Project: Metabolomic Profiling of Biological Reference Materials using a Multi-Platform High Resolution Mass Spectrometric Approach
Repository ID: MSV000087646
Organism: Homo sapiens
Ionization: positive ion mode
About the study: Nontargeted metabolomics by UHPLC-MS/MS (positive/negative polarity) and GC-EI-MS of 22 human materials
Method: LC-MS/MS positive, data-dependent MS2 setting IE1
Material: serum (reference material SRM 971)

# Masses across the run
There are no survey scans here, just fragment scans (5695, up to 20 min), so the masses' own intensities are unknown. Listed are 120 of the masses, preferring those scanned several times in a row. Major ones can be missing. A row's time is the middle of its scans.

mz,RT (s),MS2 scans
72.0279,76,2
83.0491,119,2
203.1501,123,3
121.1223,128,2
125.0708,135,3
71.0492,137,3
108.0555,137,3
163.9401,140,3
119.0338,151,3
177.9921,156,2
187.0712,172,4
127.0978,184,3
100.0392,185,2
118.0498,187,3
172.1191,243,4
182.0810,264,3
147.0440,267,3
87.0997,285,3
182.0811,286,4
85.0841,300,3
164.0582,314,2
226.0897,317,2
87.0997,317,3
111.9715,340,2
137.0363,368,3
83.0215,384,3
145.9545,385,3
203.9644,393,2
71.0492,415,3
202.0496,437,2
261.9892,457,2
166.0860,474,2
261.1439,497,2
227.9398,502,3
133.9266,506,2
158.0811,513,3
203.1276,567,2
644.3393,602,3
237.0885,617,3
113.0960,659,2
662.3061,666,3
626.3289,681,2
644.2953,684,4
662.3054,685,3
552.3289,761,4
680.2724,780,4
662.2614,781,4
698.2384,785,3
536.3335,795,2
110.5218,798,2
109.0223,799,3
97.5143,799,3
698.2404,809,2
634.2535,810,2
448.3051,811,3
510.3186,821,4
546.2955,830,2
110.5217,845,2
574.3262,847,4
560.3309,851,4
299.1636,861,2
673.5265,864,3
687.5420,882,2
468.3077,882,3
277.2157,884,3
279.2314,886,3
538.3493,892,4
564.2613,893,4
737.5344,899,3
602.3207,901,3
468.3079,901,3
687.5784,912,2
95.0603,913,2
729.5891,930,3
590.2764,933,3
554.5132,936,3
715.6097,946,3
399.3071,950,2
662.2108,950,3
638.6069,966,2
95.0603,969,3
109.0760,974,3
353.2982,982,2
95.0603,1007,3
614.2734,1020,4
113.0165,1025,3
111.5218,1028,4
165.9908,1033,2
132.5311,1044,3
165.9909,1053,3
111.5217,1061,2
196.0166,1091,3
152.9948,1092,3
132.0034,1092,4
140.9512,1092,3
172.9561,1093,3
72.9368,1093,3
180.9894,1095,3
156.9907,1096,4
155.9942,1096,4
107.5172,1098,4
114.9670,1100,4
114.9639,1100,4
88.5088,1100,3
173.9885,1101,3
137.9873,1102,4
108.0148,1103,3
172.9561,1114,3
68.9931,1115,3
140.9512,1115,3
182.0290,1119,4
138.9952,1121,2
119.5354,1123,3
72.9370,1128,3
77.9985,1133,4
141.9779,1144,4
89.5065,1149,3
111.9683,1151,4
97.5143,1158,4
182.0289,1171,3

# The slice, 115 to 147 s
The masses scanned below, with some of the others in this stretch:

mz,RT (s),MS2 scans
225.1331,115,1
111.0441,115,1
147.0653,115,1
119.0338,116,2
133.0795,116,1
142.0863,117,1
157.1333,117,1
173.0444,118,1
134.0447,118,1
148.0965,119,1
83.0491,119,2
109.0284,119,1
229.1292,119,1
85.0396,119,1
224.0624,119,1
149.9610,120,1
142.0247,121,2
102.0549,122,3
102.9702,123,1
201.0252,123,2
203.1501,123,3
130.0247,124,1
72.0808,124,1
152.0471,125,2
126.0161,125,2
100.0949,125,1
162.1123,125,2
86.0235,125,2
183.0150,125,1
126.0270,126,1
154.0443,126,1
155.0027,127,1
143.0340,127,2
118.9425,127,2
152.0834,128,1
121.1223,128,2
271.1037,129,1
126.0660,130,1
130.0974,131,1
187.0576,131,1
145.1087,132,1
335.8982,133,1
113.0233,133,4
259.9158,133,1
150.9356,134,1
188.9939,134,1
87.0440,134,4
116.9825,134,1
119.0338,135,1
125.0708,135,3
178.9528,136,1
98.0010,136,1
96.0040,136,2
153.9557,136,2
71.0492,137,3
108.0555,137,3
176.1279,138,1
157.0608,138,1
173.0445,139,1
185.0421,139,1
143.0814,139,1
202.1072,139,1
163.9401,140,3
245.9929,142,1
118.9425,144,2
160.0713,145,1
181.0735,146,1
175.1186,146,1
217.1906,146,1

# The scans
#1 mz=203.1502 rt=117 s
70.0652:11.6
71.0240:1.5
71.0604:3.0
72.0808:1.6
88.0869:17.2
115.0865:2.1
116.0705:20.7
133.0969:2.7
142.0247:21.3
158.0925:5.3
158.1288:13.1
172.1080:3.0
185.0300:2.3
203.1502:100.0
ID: Composition C8H19N4O2+; not identified further. Class: Carboxylic acids and derivatives.
Annotated peaks:
203.1502 C8H19N4O2+ precursor
172.1080 C7H14N3O2+
158.1288 C7H16N3O+
158.0925 C6H12N3O2+
133.0969 C5H13N2O2+
116.0705 C5H10NO2+
115.0865 C5H11N2O+
88.0869 C3H10N3+
72.0808 C4H10N+
71.0604 C3H7N2+
71.0240 C2H3N2O+
70.0652 C4H8N+

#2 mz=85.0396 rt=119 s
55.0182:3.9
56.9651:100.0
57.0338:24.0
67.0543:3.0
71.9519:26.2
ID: Composition C3H5N2O+; not identified further. Another ion of the same compound would help confirm this.

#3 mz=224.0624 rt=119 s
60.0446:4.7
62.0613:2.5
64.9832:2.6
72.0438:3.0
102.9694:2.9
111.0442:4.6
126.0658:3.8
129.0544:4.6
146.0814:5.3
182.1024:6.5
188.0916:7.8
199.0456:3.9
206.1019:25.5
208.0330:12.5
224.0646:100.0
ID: Fragments with one fitting formula: 129.0544 C6H9O3+, 126.0658 C5H8N3O+, 60.0446 C2H6NO+.

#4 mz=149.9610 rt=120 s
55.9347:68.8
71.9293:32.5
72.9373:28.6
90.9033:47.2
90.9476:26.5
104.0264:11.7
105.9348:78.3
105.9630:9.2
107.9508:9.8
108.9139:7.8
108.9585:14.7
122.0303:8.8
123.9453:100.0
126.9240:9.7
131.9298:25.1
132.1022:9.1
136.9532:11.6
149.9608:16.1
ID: Likely inorganic or metal-containing ion.

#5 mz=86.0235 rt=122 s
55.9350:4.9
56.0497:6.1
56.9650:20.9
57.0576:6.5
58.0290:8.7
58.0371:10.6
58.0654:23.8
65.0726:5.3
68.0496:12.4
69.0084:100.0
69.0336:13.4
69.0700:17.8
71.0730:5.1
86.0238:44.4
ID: Composition C3H4NO2+; not identified further. Another ion of the same compound would help confirm this.

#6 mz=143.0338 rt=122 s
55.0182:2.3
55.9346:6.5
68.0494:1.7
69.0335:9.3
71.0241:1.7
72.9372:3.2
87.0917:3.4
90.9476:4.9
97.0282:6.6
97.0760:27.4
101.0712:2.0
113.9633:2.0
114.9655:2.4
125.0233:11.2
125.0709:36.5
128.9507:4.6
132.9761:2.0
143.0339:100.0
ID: Likely formula C6H6O4 ([M+H]+, ion C6H7O4+).

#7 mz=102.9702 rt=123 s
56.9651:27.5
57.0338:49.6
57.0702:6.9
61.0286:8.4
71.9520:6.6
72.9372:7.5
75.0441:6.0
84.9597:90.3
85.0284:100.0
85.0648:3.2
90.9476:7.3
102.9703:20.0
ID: Likely inorganic or metal-containing ion.

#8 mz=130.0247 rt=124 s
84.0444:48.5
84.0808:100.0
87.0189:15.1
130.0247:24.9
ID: Likely formula C3H3N3O3 ([M+H]+, ion C3H4N3O3+). Much of the strong signal is not assigned to this ion.

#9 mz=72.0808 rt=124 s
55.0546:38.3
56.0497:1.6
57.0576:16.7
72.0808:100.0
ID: Likely formula C4H9N ([M+H]+, ion C4H10N+).
Annotated peaks:
72.0808 C4H10N+ precursor
56.0497 C3H6N+
55.0546 C4H7+

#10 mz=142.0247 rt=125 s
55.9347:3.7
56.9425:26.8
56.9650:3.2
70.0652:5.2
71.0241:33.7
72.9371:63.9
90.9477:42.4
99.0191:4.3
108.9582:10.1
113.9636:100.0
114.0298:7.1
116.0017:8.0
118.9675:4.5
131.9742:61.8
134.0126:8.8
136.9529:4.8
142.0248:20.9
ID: Likely inorganic or metal-containing ion.

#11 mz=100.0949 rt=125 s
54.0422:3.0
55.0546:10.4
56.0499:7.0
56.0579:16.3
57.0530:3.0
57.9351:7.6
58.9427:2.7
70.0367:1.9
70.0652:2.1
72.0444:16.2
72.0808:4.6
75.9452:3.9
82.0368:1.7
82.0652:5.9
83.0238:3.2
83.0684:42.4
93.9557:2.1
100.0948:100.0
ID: Composition C5H11N2+; not identified further. The selected precursor is its M+1 isotope peak.

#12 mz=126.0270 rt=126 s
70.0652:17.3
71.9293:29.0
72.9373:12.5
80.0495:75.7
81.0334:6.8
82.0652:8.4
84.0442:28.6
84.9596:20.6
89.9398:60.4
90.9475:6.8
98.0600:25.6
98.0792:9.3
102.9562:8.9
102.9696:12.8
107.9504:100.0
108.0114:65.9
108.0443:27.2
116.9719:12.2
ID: Unknown.

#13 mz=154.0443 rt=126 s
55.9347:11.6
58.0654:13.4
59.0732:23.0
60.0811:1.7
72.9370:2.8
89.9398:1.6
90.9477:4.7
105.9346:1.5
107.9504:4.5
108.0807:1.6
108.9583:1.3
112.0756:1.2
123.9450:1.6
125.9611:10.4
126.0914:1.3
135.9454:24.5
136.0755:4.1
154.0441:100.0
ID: Unassigned.

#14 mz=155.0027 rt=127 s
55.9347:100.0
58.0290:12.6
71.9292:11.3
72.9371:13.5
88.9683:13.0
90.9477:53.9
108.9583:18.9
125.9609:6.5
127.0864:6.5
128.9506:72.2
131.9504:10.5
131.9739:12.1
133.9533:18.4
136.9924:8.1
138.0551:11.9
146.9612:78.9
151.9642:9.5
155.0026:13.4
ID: Likely inorganic or metal-containing ion.

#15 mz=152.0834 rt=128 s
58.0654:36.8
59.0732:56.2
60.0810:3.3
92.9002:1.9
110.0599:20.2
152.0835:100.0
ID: Fragments with one fitting formula: 110.0599 C6H8NO+, 60.0810 C3H10N+, 58.0654 C3H8N+.

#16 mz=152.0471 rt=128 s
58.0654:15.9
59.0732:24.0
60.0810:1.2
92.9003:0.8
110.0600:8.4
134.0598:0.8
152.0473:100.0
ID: Fragments with one fitting formula: 60.0810 C3H10N+, 58.0654 C3H8N+.

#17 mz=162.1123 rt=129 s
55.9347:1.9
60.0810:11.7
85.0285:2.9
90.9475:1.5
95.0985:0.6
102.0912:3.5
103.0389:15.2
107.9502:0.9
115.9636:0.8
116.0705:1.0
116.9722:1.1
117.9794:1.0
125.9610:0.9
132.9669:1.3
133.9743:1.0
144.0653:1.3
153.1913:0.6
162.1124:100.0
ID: Composition C7H16NO3+; not identified further. A better scan would help confirm this.
Annotated peaks:
162.1124 C7H16NO3+ precursor
116.0705 C5H10NO2+
103.0389 C4H7O3+
102.0912 C5H12NO+
85.0285 C4H5O2+
60.0810 C3H10N+

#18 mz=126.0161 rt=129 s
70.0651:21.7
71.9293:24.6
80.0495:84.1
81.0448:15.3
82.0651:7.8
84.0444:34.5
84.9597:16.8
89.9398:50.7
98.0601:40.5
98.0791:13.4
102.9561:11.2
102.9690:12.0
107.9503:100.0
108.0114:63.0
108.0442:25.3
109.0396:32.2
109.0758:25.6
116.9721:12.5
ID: Composition C3H5NNaO3+; not identified further. Another ion of the same compound would help confirm this.

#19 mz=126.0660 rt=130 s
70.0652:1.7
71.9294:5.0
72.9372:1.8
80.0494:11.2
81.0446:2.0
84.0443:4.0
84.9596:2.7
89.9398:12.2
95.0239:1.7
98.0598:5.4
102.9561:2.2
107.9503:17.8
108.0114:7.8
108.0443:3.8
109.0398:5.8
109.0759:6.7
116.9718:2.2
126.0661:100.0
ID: Likely formula C5H7N3O ([M+H]+, ion C5H8N3O+).

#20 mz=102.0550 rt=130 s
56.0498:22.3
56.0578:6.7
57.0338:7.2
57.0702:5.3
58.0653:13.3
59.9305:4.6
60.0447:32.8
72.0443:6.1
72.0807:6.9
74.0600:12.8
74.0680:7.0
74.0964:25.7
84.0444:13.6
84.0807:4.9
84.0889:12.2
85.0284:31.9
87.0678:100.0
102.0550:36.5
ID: Likely formula C4H7NO2 ([M+H]+, ion C4H8NO2+).

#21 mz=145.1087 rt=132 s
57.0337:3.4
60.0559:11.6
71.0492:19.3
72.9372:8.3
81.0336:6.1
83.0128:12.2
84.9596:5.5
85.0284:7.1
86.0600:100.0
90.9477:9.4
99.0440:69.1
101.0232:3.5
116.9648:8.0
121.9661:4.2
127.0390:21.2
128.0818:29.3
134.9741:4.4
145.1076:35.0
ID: Likely 4-guanidinobutanamide, NC(=O)CCCN=C(N)N (C5H12N4O, [M+H]+).
Annotated peaks:
145.1076 C5H13N4O+ precursor
128.0818 C5H10N3O+
86.0600 C4H8NO+ (*CCCC(N)=O)
Structure candidates for C5H12N4O [M+H]+, most likely first:
72% 4-guanidinobutanamide, NC(=O)CCCN=C(N)N
5% 4-(hydrazinylmethylideneamino)butanamide, NN=CNCCCC(N)=O
23% none of these

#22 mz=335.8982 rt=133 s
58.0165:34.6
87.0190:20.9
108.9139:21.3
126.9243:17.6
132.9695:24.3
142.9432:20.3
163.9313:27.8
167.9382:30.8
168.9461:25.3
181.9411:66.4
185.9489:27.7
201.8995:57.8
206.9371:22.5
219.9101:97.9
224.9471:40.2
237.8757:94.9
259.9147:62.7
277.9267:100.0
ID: Likely inorganic or metal-containing ion.

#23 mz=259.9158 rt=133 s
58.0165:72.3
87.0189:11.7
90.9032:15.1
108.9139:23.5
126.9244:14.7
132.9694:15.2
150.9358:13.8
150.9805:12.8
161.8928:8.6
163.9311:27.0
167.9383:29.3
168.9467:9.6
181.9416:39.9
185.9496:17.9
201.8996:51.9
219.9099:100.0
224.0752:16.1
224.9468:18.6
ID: Likely inorganic or metal-containing ion.

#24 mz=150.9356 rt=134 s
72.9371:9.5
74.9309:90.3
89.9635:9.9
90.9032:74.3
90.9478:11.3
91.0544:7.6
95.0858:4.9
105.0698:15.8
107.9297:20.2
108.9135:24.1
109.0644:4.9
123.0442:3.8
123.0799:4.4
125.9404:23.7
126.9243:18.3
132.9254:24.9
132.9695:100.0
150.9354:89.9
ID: Likely inorganic or metal-containing ion.

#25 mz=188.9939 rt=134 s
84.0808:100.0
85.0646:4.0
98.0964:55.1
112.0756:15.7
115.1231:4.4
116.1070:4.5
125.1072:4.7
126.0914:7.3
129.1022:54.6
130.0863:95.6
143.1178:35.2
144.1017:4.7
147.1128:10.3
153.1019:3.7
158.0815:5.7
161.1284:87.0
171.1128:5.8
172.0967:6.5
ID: Best ion formula, uncertain: C2H7Cl2N4O2+. Another ion of the same compound would help confirm this. Much of the strong signal is not assigned to this ion.

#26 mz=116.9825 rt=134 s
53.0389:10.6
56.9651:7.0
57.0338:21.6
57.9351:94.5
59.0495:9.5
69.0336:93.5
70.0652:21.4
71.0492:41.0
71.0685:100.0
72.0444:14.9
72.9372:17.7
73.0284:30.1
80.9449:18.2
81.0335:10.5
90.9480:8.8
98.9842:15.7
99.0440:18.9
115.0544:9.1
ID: Best ion formula, uncertain: CH3ClN2NaO+. Another ion of the same compound would help confirm this. Much of the strong signal is not assigned to this ion.

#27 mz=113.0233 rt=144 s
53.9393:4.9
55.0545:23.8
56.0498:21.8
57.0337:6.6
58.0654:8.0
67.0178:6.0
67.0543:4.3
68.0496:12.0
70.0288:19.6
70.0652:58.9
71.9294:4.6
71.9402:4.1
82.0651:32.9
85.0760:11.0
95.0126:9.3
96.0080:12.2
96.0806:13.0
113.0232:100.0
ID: Neutral losses: H2O to 95.0126, CH2O2 to 67.0178. Fragments with one fitting formula: 95.0126 C5H3O2+, 67.0178 C4H3O+, 57.0337 C3H5O+.

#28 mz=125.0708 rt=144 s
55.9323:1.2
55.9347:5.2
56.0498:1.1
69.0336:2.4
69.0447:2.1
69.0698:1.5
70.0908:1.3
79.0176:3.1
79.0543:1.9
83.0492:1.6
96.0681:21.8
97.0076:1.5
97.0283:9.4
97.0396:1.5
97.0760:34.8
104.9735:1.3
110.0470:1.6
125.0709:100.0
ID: Likely formula C6H8N2O ([M+H]+, ion C6H9N2O+).
Annotated peaks:
125.0709 C6H9N2O+ precursor
97.0760 C5H9N2+
97.0396 C4H5N2O+
83.0492 C5H7O+
79.0176 C5H3O+
69.0698 C5H9+
69.0447 C3H5N2+
69.0336 C4H5O+
Structure candidates for C6H8N2O [M+H]+, most likely first:
7% 2-(3-methylimidazol-4-yl)acetaldehyde, Cn1cncc1CC=O
3% Cn1cnc(CC=O)c1
90% none of these

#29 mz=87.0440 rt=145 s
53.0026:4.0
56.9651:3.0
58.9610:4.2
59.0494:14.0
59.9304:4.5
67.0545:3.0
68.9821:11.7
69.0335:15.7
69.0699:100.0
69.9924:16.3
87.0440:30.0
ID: Composition C4H7O2+; not identified further. A better scan would help confirm this.

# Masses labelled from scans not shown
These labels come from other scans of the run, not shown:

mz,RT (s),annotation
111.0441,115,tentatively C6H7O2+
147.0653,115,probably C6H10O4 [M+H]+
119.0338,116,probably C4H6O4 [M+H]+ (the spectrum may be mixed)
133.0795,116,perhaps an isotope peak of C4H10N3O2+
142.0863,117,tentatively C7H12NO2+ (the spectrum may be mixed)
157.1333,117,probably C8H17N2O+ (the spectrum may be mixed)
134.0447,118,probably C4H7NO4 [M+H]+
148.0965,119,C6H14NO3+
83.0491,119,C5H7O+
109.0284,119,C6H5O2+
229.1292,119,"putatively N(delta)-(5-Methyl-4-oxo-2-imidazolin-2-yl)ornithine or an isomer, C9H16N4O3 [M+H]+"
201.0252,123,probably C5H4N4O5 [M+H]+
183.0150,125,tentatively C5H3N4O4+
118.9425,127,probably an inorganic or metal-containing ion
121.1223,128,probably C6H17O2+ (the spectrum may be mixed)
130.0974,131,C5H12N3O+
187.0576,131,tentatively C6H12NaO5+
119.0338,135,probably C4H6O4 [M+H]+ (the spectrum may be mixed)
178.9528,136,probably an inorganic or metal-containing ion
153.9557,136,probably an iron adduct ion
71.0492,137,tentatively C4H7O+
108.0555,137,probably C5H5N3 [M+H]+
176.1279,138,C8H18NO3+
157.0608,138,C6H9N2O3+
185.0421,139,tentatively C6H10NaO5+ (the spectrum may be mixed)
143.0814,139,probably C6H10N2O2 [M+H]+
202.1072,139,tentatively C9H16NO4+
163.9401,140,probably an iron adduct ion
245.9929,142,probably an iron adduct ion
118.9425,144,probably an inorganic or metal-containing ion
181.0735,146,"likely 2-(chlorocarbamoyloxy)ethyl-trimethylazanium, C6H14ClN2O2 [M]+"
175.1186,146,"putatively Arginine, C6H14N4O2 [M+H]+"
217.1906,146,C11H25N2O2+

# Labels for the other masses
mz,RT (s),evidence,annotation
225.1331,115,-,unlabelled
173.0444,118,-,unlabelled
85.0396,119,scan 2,probably C3H5N2O+
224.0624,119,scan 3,unlabelled
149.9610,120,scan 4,probably an inorganic or metal-containing ion
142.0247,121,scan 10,probably an inorganic or metal-containing ion
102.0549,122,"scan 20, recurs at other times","probably C4H7NO2 [M+H]+ (perhaps background, or a peak's tail)"
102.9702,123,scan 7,probably an inorganic or metal-containing ion
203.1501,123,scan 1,C8H19N4O2+
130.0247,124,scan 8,probably C3H3N3O3 [M+H]+ (the spectrum may be mixed)
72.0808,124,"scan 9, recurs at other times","probably C4H9N [M+H]+ (perhaps background, or a peak's tail)"
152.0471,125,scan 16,unlabelled
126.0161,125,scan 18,probably C3H5NNaO3+
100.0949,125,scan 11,perhaps an isotope peak of C5H11N2+
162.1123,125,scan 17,probably C7H16NO3+
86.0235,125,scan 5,probably C3H4NO2+
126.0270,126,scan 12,unlabelled
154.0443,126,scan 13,unlabelled
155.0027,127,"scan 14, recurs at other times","probably an inorganic or metal-containing ion (perhaps background, or a peak's tail)"
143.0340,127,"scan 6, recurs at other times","probably C6H6O4 [M+H]+ (perhaps background, or a peak's tail)"
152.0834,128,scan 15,unlabelled
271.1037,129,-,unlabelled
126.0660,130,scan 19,probably C5H7N3O [M+H]+
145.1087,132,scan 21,"likely 4-guanidinobutanamide, C5H12N4O [M+H]+"
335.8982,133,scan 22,probably an inorganic or metal-containing ion
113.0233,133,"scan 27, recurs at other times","unlabelled (perhaps background, or a peak's tail)"
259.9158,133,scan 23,probably an inorganic or metal-containing ion
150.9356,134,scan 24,probably an inorganic or metal-containing ion
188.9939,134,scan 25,tentatively C2H7Cl2N4O2+ (the spectrum may be mixed)
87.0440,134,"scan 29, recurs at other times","probably C4H7O2+ (perhaps background, or a peak's tail)"
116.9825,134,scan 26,tentatively CH3ClN2NaO+ (the spectrum may be mixed)
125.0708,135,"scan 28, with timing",probably [M+H-H2O]+ of the molecule that gives 143.0814 (C6H10N2O2)
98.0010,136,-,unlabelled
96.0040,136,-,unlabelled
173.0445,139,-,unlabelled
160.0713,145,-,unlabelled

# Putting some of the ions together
- At 139 s, 2 masses probably come from one molecule, C6H10N2O2: 143.0814 [M+H]+ and 125.0708 [M+H-H2O]+.